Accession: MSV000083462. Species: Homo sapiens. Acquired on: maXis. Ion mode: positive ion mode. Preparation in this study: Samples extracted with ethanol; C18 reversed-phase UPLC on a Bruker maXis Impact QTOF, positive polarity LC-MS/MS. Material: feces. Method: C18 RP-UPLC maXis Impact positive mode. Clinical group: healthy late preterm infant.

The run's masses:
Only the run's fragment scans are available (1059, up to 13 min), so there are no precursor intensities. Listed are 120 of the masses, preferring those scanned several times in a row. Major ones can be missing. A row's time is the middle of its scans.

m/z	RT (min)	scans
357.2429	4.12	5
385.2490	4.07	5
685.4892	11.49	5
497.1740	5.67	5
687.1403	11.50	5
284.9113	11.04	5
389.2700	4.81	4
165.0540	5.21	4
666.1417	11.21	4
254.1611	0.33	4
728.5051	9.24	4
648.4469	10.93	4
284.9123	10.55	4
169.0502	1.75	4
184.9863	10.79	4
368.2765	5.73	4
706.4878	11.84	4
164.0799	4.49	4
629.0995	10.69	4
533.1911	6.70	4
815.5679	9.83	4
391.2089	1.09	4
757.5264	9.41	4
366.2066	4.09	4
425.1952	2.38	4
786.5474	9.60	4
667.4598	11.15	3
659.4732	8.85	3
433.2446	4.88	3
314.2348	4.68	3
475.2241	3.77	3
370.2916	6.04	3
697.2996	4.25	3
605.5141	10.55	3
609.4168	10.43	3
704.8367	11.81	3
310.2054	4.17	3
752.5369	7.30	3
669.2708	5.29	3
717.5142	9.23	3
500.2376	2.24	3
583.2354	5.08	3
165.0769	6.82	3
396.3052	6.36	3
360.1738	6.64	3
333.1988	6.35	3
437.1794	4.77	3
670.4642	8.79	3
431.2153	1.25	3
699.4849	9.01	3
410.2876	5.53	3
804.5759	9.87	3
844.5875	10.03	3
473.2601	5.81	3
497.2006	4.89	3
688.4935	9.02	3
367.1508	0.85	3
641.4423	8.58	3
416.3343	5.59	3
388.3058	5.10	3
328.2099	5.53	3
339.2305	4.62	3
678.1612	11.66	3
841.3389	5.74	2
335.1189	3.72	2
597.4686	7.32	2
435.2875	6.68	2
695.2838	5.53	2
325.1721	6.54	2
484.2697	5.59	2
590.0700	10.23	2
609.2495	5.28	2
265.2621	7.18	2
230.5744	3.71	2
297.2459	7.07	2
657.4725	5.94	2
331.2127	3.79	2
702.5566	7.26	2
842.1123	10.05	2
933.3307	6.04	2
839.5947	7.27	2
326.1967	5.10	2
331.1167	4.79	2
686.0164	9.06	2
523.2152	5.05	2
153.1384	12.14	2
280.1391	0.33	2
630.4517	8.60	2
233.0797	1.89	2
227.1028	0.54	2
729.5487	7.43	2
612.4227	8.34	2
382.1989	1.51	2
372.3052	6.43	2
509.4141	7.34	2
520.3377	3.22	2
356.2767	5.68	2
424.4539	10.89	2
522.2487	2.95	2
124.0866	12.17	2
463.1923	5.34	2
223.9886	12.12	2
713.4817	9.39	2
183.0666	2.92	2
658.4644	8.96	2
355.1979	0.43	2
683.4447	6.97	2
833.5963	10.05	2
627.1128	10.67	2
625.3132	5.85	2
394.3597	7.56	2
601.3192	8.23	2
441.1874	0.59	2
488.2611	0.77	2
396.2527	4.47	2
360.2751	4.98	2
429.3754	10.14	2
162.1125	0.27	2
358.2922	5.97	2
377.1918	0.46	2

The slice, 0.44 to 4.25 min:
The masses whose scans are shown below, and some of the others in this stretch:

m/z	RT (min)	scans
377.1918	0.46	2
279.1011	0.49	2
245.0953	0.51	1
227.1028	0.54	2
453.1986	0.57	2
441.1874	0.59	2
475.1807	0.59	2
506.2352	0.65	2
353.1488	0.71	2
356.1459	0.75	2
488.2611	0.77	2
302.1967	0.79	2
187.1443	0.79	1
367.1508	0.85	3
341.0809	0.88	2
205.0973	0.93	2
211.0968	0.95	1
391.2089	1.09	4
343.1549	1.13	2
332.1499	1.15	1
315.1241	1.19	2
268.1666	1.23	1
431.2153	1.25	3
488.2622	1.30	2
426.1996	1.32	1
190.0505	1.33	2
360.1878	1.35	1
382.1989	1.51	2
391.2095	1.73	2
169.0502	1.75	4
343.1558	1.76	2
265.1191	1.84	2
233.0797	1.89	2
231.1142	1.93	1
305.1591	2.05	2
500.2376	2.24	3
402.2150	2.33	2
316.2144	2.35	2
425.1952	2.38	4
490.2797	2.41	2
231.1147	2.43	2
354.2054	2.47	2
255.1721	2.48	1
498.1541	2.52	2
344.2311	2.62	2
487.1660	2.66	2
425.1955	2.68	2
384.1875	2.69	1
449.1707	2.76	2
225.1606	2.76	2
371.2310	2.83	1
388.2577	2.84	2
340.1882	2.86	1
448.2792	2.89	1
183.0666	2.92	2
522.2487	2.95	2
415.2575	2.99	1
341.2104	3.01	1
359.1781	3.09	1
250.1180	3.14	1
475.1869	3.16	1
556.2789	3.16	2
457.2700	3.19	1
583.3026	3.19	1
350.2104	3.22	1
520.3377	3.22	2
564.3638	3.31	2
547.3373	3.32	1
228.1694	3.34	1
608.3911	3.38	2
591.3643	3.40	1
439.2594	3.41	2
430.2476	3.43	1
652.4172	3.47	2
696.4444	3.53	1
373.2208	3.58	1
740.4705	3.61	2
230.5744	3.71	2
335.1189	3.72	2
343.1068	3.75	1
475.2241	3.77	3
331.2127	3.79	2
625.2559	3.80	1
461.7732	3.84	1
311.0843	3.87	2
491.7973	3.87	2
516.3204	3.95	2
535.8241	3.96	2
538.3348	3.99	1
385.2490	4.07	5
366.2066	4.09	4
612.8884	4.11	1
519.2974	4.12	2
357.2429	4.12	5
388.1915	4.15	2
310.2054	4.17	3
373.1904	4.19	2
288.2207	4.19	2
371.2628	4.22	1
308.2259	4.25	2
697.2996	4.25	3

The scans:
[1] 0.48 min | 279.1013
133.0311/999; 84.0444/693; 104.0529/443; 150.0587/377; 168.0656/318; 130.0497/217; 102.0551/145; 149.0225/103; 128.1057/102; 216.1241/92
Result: Assigned ions: 150.0587 C5H12NO2S+, 133.0311 C5H9O2S+, 104.0529 C4H10NS+, 84.0444 C4H6NO+. [M+H]+ of C10H18N2O5S, probably gamma-Glutamylmethionine, CSCCC(NC(=O)CCC(N)C(=O)O)C(=O)O. Class: Carboxylic acids and derivatives.
Structure candidates for C10H18N2O5S [M+H]+, most likely first:
  0.74 gamma-Glutamylmethionine, CSCCC(NC(=O)CCC(N)C(=O)O)C(=O)O
  0.26 something else

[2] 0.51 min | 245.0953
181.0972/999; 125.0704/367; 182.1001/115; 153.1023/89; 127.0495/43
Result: Fragments: 181.0972 C9H13N2O2+, 153.1023 C8H13N2O+, 125.0704 C6H9N2O+. Tentatively Cyclo(L-Pro-OMet), C[S+]([O-])CCC1NC(=O)C2CCCN2C1=O or a related isomer (C10H16N2O3S, [M+H]+).

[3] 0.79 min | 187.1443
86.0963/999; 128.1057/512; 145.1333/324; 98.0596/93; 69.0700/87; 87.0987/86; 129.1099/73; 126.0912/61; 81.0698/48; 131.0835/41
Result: Tentatively N-(5-acetamidopentyl)acetamide, CC(=O)NCCCCCNC(C)=O (C9H18N2O2, [M+H]+).
Structure candidates for C9H18N2O2 [M+H]+, most likely first:
  0.52 N-(5-acetamidopentyl)acetamide, CC(=O)NCCCCCNC(C)=O
  0.48 something else

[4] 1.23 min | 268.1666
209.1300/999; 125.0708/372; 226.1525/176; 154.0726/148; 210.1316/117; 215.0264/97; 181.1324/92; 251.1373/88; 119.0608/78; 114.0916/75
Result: C13H22N3O3+; most likely C13H21N3O3 as [M+H]+. No structure assigned. A better scan would help confirm this.
Structure candidates for C13H21N3O3 [M+H]+, most likely first:
  0.17 CC(=O)NCCCCC1NC(=O)C2CCCN2C1=O (in silico)
  0.83 something else

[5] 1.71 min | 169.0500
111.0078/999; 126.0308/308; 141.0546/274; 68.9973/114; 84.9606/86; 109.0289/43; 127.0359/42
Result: Tentatively 2,6-Dimethoxyquinone, COC1=CC(=O)C=C(OC)C1=O (C8H8O4, [M+H]+). Class: Organooxygen compounds.
Structure candidates for C8H8O4 [M+H]+, most likely first:
  0.60 2,6-Dimethoxyquinone, COC1=CC(=O)C=C(OC)C1=O
  0.14 2,5-Dimethoxy-1,4-benzoquinone, COC1=CC(=O)C(OC)=CC1=O
  0.05 4,5-dimethoxycyclohexa-3,5-diene-1,2-dione, COC1=CC(=O)C(=O)C=C1OC
  0.04 3,5-dimethoxycyclohexa-3,5-diene-1,2-dione, COC1=CC(=O)C(=O)C(OC)=C1
  0.17 something else

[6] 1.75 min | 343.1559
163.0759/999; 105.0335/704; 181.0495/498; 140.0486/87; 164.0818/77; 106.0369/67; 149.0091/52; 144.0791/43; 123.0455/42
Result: Assigned ions: 181.0495 C9H9O4+, 163.0759 C10H11O2+, 123.0455 C7H7O2+, 105.0335 C7H5O+. Tentatively Di(propylene glycol) dibenzoate, CC(COCC(C)OC(=O)c1ccccc1)OC(=O)c1ccccc1 (C20H22O5, [M+H]+).
Structure candidates for C20H22O5 [M+H]+, most likely first:
  0.59 Di(propylene glycol) dibenzoate, CC(COCC(C)OC(=O)c1ccccc1)OC(=O)c1ccccc1
  0.11 2-(2-benzoyloxypropoxy)propyl benzoate, CC(COC(=O)c1ccccc1)OCC(C)OC(=O)c1ccccc1
  0.10 3-(3-benzoyloxypropoxy)propyl benzoate, O=C(OCCCOCCCOC(=O)c1ccccc1)c1ccccc1
  0.09 2-(1-benzoyloxypropan-2-yloxy)propyl benzoate, CC(COC(=O)c1ccccc1)OC(C)COC(=O)c1ccccc1
  0.11 something else

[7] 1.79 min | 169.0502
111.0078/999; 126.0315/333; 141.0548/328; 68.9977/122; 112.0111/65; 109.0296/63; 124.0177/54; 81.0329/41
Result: Tentatively 2,6-Dimethoxyquinone, COC1=CC(=O)C=C(OC)C1=O (C8H8O4, [M+H]+).
Structure candidates for C8H8O4 [M+H]+, most likely first:
  0.60 2,6-Dimethoxyquinone, COC1=CC(=O)C=C(OC)C1=O
  0.14 2,5-Dimethoxy-1,4-benzoquinone, COC1=CC(=O)C(OC)=CC1=O
  0.05 4,5-dimethoxycyclohexa-3,5-diene-1,2-dione, COC1=CC(=O)C(=O)C=C1OC
  0.04 3,5-dimethoxycyclohexa-3,5-diene-1,2-dione, COC1=CC(=O)C(=O)C(OC)=C1
  0.17 something else

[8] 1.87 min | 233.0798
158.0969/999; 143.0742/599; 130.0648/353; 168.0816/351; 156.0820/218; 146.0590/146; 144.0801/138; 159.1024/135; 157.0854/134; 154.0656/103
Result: Probably not a sample metabolite as such: calcium adduct ion, CaC7H17N2O4+.

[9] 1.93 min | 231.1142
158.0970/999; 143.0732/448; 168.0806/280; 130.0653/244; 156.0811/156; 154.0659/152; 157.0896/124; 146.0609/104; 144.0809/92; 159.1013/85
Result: Tentatively Tetrahydroharman-3-carboxylic acid, CC1NC(C(=O)O)Cc2c1[nH]c1ccccc21 (C13H14N2O2, [M+H]+). A better scan would help confirm this.
Structure candidates for C13H14N2O2 [M+H]+, most likely first:
  0.67 Tetrahydroharman-3-carboxylic acid, CC1NC(C(=O)O)Cc2c1[nH]c1ccccc21
  0.03 CC1c2c([nH]c3ccccc23)CNC1C(=O)O
  0.30 something else

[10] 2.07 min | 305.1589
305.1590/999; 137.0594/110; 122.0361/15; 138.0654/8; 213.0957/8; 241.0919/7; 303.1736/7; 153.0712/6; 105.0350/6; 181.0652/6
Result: [M+Na]+ of C12H26O7, probably Hexaethylene glycol, OCCOCCOCCOCCOCCOCCO. This ion alone may not settle the call.

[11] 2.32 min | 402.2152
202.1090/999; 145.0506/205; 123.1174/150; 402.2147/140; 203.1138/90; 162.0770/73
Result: C19H32NO8+; most likely C19H31NO8 as [M+H]+. No structure assigned. A better scan would help confirm this.
Structure candidates for C19H31NO8 [M+H]+, most likely first:
  0.18 CC1(C)CC(OC(=O)CCC(=O)O)CC(C)(C)N1CCOC(=O)CCC(=O)O (in silico)
  0.82 something else

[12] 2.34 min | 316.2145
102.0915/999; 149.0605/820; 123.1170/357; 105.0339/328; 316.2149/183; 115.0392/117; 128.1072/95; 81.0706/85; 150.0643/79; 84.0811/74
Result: C16H30NO5+; most likely C16H29NO5 as [M+H]+. No structure assigned. A better scan would help confirm this.
Structure candidates for C16H29NO5 [M+H]+, most likely first:
  0.09 COC(=O)CCC(=O)OCCN1C(C)(C)CC(O)CC1(C)C
  0.03 CC1(C)CC(OC(=O)CCCC(=O)O)CC(C)(C)N1CCO (in silico)
  0.88 something else

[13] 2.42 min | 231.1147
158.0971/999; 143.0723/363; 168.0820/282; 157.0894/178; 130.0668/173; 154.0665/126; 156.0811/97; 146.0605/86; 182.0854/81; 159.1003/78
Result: [M+H]+ of C13H14N2O2, probably Tetrahydroharman-3-carboxylic acid, CC1NC(C(=O)O)Cc2c1[nH]c1ccccc21.
Structure candidates for C13H14N2O2 [M+H]+, most likely first:
  0.86 Tetrahydroharman-3-carboxylic acid, CC1NC(C(=O)O)Cc2c1[nH]c1ccccc21
  0.14 something else

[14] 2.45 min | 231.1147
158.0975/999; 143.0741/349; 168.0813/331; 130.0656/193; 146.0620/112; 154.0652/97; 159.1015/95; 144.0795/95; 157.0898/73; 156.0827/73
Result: [M+H]+ of C13H14N2O2, probably Tetrahydroharman-3-carboxylic acid, CC1NC(C(=O)O)Cc2c1[nH]c1ccccc21.
Structure candidates for C13H14N2O2 [M+H]+, most likely first:
  0.86 Tetrahydroharman-3-carboxylic acid, CC1NC(C(=O)O)Cc2c1[nH]c1ccccc21
  0.14 something else

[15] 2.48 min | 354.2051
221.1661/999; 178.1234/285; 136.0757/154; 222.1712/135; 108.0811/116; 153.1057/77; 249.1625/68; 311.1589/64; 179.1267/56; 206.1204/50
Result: Ion formula probably C17H28N3O5+. A better scan would help confirm this.

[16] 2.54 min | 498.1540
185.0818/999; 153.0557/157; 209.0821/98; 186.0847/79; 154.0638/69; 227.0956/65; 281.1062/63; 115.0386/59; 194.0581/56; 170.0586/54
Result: Ion formula probably C19H29N3NaO9S+. This ion alone may not settle the call.

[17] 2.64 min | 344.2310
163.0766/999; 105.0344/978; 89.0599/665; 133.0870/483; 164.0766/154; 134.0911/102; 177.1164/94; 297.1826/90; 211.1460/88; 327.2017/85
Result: [M+NH4]+ of C14H30O8, probably heptaethylene glycol, OCCOCCOCCOCCOCCOCCOCCO.
Structure candidates for C14H30O8 [M+NH4]+, most likely first:
  0.86 heptaethylene glycol, OCCOCCOCCOCCOCCOCCOCCO
  0.14 something else

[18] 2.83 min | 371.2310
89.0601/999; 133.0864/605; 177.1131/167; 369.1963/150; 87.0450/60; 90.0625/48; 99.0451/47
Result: Peaks explained: 177.1131 C8H17O4+, 133.0864 C6H13O3+, 99.0451 C5H7O2+, 89.0601 C4H9O2+, 87.0450 C4H7O2+. [M+H]+ of C16H34O9, probably Octaethylene glycol, OCCOCCOCCOCCOCCOCCOCCOCCO.
Structure candidates for C16H34O9 [M+H]+, most likely first:
  0.89 Octaethylene glycol, OCCOCCOCCOCCOCCOCCOCCOCCO
  0.11 something else

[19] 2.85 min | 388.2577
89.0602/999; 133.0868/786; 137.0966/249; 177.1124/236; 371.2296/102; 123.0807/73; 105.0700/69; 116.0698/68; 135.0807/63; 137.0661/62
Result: Comes out with scan 18, and the two masses fit one molecule, C16H34O9, as [M+H]+ there and [M+NH4]+ here. [M+NH4]+ of C16H34O9, probably Octaethylene glycol, OCCOCCOCCOCCOCCOCCOCCOCCO. A better scan would help confirm this.
Structure candidates for C16H34O9 [M+NH4]+, most likely first:
  0.72 Octaethylene glycol, OCCOCCOCCOCCOCCOCCOCCOCCO
  0.28 something else

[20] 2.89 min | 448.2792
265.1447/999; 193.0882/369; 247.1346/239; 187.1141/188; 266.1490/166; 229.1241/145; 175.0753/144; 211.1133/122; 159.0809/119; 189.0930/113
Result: Ion formula probably C19H38N5O7+. This ion alone may not settle the call.

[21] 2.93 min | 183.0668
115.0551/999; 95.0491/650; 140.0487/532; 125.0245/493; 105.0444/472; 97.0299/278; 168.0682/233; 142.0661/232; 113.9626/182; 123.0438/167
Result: Composition C9H11O4+; not identified further. A better scan would help confirm this.

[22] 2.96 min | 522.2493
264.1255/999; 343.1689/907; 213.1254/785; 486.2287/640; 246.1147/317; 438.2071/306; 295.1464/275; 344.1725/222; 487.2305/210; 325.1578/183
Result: C25H36N3O9+; most likely C25H35N3O9 as [M+H]+. No structure assigned. A better scan would help confirm this.
Structure candidates for C25H35N3O9 [M+H]+, most likely first:
  0.12 O=C(CNC(Cc1ccccc1)C(=O)N1CCCC1C(=O)N1CCCC1C(=O)O)C(O)C(O)C(O)CO (in silico)
  0.03 O=C(O)C1CCCN1C(=O)C1CCCN1C(=O)C(Cc1ccccc1)NCC1(O)OC(CO)C(O)C1O (in silico)
  0.85 something else

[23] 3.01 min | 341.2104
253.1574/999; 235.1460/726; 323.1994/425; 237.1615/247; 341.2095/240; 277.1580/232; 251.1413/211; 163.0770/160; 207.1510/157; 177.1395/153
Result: Ion formula probably C17H29N2O5+.

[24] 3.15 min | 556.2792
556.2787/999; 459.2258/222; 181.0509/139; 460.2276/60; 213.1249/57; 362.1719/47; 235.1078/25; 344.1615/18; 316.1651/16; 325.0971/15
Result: Ion formula probably C26H39N5NaO7+. A better scan would help confirm this.

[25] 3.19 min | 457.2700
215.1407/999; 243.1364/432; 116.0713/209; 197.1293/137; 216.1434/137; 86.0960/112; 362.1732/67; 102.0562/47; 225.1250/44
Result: C21H37N4O7+; most likely C21H36N4O7 as [M+H]+. No structure assigned. A better scan would help confirm this.
Structure candidates for C21H36N4O7 [M+H]+, most likely first:
  0.05 CCC(C)C(NC(=O)C(N)CCC(=O)O)C(=O)NC(C(=O)N1CCCC1C(=O)O)C(C)C (in silico)
  0.05 CC(C)CC(NC(=O)C(N)CCC(=O)O)C(=O)NC(C(=O)N1CCCC1C(=O)O)C(C)C (in silico)
  0.90 something else

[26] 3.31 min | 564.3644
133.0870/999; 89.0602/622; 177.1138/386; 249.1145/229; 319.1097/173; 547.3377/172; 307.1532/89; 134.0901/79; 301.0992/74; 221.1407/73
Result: Ion formula probably C24H54NO13+. A better scan would help confirm this.

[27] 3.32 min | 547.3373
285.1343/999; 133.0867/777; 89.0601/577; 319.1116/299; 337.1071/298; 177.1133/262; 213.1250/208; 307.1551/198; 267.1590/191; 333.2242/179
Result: [M+H]+ of C24H50O13, probably dodecaethylene glycol, OCCOCCOCCOCCOCCOCCOCCOCCOCCOCCOCCOCCO. Class: Organooxygen compounds.
Structure candidates for C24H50O13 [M+H]+, most likely first:
  0.75 dodecaethylene glycol, OCCOCCOCCOCCOCCOCCOCCOCCOCCOCCOCCOCCO
  0.25 something else

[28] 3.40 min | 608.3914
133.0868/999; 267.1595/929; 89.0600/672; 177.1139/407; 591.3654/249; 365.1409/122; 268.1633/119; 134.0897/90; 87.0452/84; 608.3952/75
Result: Tentatively HO-PEG13-OH, OCCOCCOCCOCCOCCOCCOCCOCCOCCOCCOCCOCCOCCO (C26H54O14, [M+NH4]+).
Structure candidates for C26H54O14 [M+NH4]+, most likely first:
  0.62 HO-PEG13-OH, OCCOCCOCCOCCOCCOCCOCCOCCOCCOCCOCCOCCOCCO
  0.38 something else

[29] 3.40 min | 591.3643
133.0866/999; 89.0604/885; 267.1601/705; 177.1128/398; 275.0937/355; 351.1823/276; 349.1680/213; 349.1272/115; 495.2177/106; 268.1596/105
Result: Comes out with scan 28, and together they fit one molecule, C26H54O14, as [M+NH4]+ there and [M+H]+ here. Assigned ions: 133.0866 C6H13O3+, 89.0604 C4H9O2+. [M+H]+ of C26H54O14, probably HO-PEG13-OH, OCCOCCOCCOCCOCCOCCOCCOCCOCCOCCOCCOCCOCCO.
Structure candidates for C26H54O14 [M+H]+, most likely first:
  0.74 HO-PEG13-OH, OCCOCCOCCOCCOCCOCCOCCOCCOCCOCCOCCOCCOCCO
  0.26 something else

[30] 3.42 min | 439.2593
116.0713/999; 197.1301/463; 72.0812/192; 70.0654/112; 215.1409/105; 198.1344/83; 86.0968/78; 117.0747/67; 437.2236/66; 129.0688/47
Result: C21H35N4O6+; most likely C21H34N4O6 as [M+H]+. No structure assigned. A better scan would help confirm this.

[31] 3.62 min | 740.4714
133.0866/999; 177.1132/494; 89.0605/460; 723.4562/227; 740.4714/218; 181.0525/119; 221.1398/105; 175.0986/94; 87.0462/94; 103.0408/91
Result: Tentatively HO-PEG16-OH, OCCOCCOCCOCCOCCOCCOCCOCCOCCOCCOCCOCCOCCOCCOCCOCCO (C32H66O17, [M+NH4]+). A better scan would help confirm this.
Structure candidates for C32H66O17 [M+NH4]+, most likely first:
  0.63 HO-PEG16-OH, OCCOCCOCCOCCOCCOCCOCCOCCOCCOCCOCCOCCOCCOCCOCCOCCO
  0.37 something else

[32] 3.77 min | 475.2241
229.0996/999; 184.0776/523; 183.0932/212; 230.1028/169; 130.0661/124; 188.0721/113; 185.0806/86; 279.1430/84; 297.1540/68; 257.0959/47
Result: Fragment formulas: 184.0776 C12H10NO+, 183.0932 C12H11N2+, 130.0661 C9H8N+. Ion formula probably C23H31N4O7+.

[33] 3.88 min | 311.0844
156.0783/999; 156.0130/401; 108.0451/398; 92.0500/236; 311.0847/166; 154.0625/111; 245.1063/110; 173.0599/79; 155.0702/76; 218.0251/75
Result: Tentatively Sulfadimethoxine, COc1cc(NS(=O)(=O)c2ccc(N)cc2)nc(OC)n1 (C12H14N4O4S, [M+H]+). A better scan would help confirm this.
Structure candidates for C12H14N4O4S [M+H]+, most likely first:
  0.64 Sulfadimethoxine, COc1cc(NS(=O)(=O)c2ccc(N)cc2)nc(OC)n1
  0.08 sulphamoprine, COc1cc(OC)nc(NS(=O)(=O)c2ccc(N)cc2)n1
  0.04 Sulfadoxine, COc1ncnc(NS(=O)(=O)c2ccc(N)cc2)c1OC
  0.24 something else

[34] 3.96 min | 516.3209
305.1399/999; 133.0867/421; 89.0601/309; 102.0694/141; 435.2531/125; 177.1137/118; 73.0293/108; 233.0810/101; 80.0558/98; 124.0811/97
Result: Ion formula probably C26H46NO9+. A better scan would help confirm this.

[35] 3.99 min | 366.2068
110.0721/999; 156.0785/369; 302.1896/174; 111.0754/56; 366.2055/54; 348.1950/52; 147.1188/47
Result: C18H28N3O5+; most likely C18H27N3O5 as [M+H]+. No structure assigned. Class: Carboxylic acids and derivatives. A better scan would help confirm this.

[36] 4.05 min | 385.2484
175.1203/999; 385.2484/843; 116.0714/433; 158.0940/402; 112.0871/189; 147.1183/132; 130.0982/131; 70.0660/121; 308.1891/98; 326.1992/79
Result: Assigned ions: 147.1183 C11H15+, 130.0982 C5H12N3O+, 116.0714 C5H10NO2+, 112.0871 C5H10N3+. C18H33N4O5+; most likely C18H32N4O5 as [M+H]+. No structure assigned.

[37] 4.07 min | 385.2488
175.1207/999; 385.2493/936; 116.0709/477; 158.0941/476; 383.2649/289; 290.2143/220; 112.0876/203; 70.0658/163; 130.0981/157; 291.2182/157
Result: C18H33N4O5+; most likely C18H32N4O5 as [M+H]+. No structure assigned. Class: Carboxylic acids and derivatives. A better scan would help confirm this.

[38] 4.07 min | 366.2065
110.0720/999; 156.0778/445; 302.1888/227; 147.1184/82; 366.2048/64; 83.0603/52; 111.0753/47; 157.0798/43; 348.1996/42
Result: C18H28N3O5+; most likely C18H27N3O5 as [M+H]+. No structure assigned. Class: Carboxylic acids and derivatives. A better scan would help confirm this.

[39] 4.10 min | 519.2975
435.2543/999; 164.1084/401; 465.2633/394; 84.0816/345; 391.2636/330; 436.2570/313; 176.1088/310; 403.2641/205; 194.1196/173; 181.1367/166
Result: Ion formula probably C24H43N2O10+. A better scan would help confirm this.

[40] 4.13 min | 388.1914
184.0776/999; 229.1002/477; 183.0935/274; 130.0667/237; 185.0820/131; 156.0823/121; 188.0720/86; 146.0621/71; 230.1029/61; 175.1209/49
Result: Elutes with scan 35, and together they fit one molecule, C18H27N3O5, as [M+H]+ there and [M+Na]+ here. Without that clue: C20H26N3O5+; most likely C20H25N3O5 as [M+H]+. No structure assigned.
Structure candidates for C20H25N3O5 [M+H]+, most likely first:
  0.08 CC(C)CC(NC(=O)C1(C)NC(C(=O)O)Cc2c1[nH]c1ccccc21)C(=O)O (in silico)
  0.03 CCC(C)C(NC(=O)C1(C)NC(C(=O)O)Cc2c1[nH]c1ccccc21)C(=O)O (in silico)
  0.89 something else

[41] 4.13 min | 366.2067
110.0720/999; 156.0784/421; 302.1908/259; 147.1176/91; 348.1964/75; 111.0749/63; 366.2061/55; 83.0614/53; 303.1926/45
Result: Ion formula probably C18H28N3O5+. A better scan would help confirm this.

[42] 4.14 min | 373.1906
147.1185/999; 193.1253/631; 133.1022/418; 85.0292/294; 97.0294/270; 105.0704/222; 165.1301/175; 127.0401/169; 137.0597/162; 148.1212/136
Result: Ion formula probably C18H29O8+. A better scan would help confirm this.

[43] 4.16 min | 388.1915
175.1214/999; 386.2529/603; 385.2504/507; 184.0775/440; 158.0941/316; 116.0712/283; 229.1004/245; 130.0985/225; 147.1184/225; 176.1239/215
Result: Appears at about the same time as scan 35, and together they fit one molecule, C18H27N3O5, as [M+H]+ there and [M+Na]+ here. From this scan alone: C20H26N3O5+; most likely C20H25N3O5 as [M+H]+. No structure assigned. A better scan would help confirm this.

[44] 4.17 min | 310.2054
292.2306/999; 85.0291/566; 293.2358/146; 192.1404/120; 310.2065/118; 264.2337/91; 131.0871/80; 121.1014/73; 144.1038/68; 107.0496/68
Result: Composition C17H28NO4+; not identified further.

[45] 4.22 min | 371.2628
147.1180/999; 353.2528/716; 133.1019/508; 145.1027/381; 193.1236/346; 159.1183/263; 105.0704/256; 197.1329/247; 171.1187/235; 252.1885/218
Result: Ion formula probably C24H35O3+.

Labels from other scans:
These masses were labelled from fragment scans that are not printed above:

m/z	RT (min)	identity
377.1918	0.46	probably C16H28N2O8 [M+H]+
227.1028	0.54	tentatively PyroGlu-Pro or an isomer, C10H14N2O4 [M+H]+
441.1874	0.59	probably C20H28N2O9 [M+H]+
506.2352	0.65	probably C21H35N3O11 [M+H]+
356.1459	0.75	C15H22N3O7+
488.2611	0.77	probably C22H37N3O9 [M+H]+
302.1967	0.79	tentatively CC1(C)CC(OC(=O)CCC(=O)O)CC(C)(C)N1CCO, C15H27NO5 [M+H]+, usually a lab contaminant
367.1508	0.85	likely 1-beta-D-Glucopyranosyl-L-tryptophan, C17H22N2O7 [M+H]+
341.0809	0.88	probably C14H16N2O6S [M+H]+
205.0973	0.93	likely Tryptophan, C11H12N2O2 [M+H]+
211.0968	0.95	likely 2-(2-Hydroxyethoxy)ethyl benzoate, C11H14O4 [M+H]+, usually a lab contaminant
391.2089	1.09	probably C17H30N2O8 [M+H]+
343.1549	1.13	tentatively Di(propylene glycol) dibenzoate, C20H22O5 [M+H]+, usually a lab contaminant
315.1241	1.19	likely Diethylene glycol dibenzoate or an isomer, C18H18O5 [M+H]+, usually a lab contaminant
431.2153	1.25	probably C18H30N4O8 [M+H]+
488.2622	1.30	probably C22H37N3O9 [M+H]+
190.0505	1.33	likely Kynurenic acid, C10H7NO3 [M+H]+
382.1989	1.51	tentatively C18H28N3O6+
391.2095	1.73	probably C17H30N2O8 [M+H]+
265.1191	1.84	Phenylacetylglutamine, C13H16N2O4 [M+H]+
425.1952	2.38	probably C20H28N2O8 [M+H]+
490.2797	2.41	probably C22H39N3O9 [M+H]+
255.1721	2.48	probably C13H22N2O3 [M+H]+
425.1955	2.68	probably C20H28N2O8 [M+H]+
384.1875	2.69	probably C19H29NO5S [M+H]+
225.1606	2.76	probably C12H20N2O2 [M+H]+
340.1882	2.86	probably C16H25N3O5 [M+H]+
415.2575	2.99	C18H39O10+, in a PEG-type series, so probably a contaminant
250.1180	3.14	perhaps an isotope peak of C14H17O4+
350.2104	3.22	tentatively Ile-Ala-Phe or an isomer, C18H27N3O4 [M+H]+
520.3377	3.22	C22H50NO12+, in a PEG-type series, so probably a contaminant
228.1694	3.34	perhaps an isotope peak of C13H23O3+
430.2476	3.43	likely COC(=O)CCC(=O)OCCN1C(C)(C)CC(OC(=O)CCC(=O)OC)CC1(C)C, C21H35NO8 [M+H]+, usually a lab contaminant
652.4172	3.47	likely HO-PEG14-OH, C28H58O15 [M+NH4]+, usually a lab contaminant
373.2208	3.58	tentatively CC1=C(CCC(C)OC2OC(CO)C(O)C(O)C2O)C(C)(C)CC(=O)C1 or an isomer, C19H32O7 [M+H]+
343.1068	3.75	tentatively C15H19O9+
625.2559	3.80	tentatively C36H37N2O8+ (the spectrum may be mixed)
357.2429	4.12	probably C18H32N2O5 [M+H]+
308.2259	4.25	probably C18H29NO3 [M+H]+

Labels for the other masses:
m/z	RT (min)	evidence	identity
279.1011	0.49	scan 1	likely gamma-Glutamylmethionine, C10H18N2O5S [M+H]+
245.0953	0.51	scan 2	tentatively Cyclo(L-Pro-OMet) or an isomer, C10H16N2O3S [M+H]+
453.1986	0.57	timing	probably [2M+H]+ of the molecule that gives 227.1028 (tentatively PyroGlu-Pro or an isomer)
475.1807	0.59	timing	probably [2M+Na]+ of the molecule that gives 227.1028 (tentatively PyroGlu-Pro or an isomer)
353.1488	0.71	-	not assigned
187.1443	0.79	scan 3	tentatively N-(5-acetamidopentyl)acetamide, C9H18N2O2 [M+H]+
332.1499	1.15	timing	probably [M+NH4]+ of the molecule that gives 315.1241 (likely Diethylene glycol dibenzoate or an isomer), usually a lab contaminant
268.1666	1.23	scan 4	probably C13H21N3O3 [M+H]+
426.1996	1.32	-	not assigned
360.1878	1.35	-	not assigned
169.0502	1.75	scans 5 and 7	tentatively 2,6-Dimethoxyquinone, C8H8O4 [M+H]+
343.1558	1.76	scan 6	tentatively Di(propylene glycol) dibenzoate, C20H22O5 [M+H]+, usually a lab contaminant
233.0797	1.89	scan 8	probably a calcium adduct ion
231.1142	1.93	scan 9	tentatively Tetrahydroharman-3-carboxylic acid, C13H14N2O2 [M+H]+
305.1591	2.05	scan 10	likely Hexaethylene glycol, C12H26O7 [M+Na]+, usually a lab contaminant
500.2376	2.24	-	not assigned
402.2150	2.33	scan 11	probably C19H31NO8 [M+H]+
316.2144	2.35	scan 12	probably C16H29NO5 [M+H]+
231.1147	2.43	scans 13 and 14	likely Tetrahydroharman-3-carboxylic acid, C13H14N2O2 [M+H]+
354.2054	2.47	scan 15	tentatively C17H28N3O5+
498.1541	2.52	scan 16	tentatively C19H29N3NaO9S+
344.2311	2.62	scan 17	likely heptaethylene glycol, C14H30O8 [M+NH4]+, usually a lab contaminant
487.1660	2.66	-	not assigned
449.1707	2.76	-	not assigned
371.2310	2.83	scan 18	likely Octaethylene glycol, C16H34O9 [M+H]+, usually a lab contaminant
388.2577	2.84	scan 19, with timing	probably [M+NH4]+ of the molecule that gives 371.2310 (likely Octaethylene glycol), usually a lab contaminant
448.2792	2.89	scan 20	tentatively C19H38N5O7+
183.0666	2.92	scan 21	probably C9H11O4+
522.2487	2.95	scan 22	probably C25H35N3O9 [M+H]+
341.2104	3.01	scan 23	tentatively C17H29N2O5+
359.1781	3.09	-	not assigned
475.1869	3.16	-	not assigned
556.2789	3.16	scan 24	tentatively C26H39N5NaO7+
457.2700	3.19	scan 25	probably C21H36N4O7 [M+H]+
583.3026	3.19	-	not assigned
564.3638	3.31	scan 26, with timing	probably [M+NH4]+ of the molecule that gives 547.3373 (likely dodecaethylene glycol), usually a lab contaminant
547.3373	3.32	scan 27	likely dodecaethylene glycol, C24H50O13 [M+H]+, usually a lab contaminant
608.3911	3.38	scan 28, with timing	probably [M+NH4]+ of the molecule that gives 591.3643 (likely HO-PEG13-OH), usually a lab contaminant
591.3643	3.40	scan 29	likely HO-PEG13-OH, C26H54O14 [M+H]+, usually a lab contaminant
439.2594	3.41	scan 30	probably C21H34N4O6 [M+H]+
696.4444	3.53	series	likely a PEG-type polymer or detergent, one of a series with steps of C2H4O
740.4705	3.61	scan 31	tentatively HO-PEG16-OH, C32H66O17 [M+NH4]+, usually a lab contaminant
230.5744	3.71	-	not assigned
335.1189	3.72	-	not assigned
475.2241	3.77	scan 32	tentatively C23H31N4O7+
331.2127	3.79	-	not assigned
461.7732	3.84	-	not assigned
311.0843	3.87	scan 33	tentatively Sulfadimethoxine, C12H14N4O4S [M+H]+, often an added standard
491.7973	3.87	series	likely a PEG-type polymer or detergent, one of a series with steps of C2H4O
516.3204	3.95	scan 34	tentatively C26H46NO9+, in a PEG-type series, so probably a contaminant
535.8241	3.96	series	likely a PEG-type polymer or detergent, one of a series with steps of C2H4O
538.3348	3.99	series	likely a PEG-type polymer or detergent, one of a series with steps of C2H4O
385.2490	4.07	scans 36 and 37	probably C18H32N4O5 [M+H]+
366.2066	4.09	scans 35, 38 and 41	probably C18H27N3O5 [M+H]+
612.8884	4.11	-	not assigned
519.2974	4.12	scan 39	tentatively C24H43N2O10+
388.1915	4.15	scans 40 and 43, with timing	probably C20H25N3O5 [M+H]+, though it may just be [M+Na]+ of the molecule that gives 366.2066 (C18H27N3O5)
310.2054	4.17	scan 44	probably C17H28NO4+
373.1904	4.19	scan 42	tentatively C18H29O8+
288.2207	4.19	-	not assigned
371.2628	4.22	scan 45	tentatively C24H35O3+
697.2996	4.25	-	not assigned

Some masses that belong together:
- At 0.54 min, 3 masses probably come from one molecule, tentatively PyroGlu-Pro or an isomer (C10H14N2O4): 227.1028 [M+H]+, 453.1986 [2M+H]+ and 475.1807 [2M+Na]+.
- At 1.19 min, 2 masses probably come from one molecule, likely Diethylene glycol dibenzoate or an isomer (C18H18O5), usually a lab contaminant: 315.1241 [M+H]+ and 332.1499 [M+NH4]+.
- At 2.83 min, 2 masses probably come from one molecule, likely Octaethylene glycol (C16H34O9), usually a lab contaminant: 371.2310 [M+H]+ and 388.2577 [M+NH4]+.
- At 3.32 min, 2 masses probably come from one molecule, likely dodecaethylene glycol (C24H50O13), usually a lab contaminant: 547.3373 [M+H]+ and 564.3638 [M+NH4]+.
- At 3.40 min, 2 masses probably come from one molecule, likely HO-PEG13-OH (C26H54O14), usually a lab contaminant: 591.3643 [M+H]+ and 608.3911 [M+NH4]+.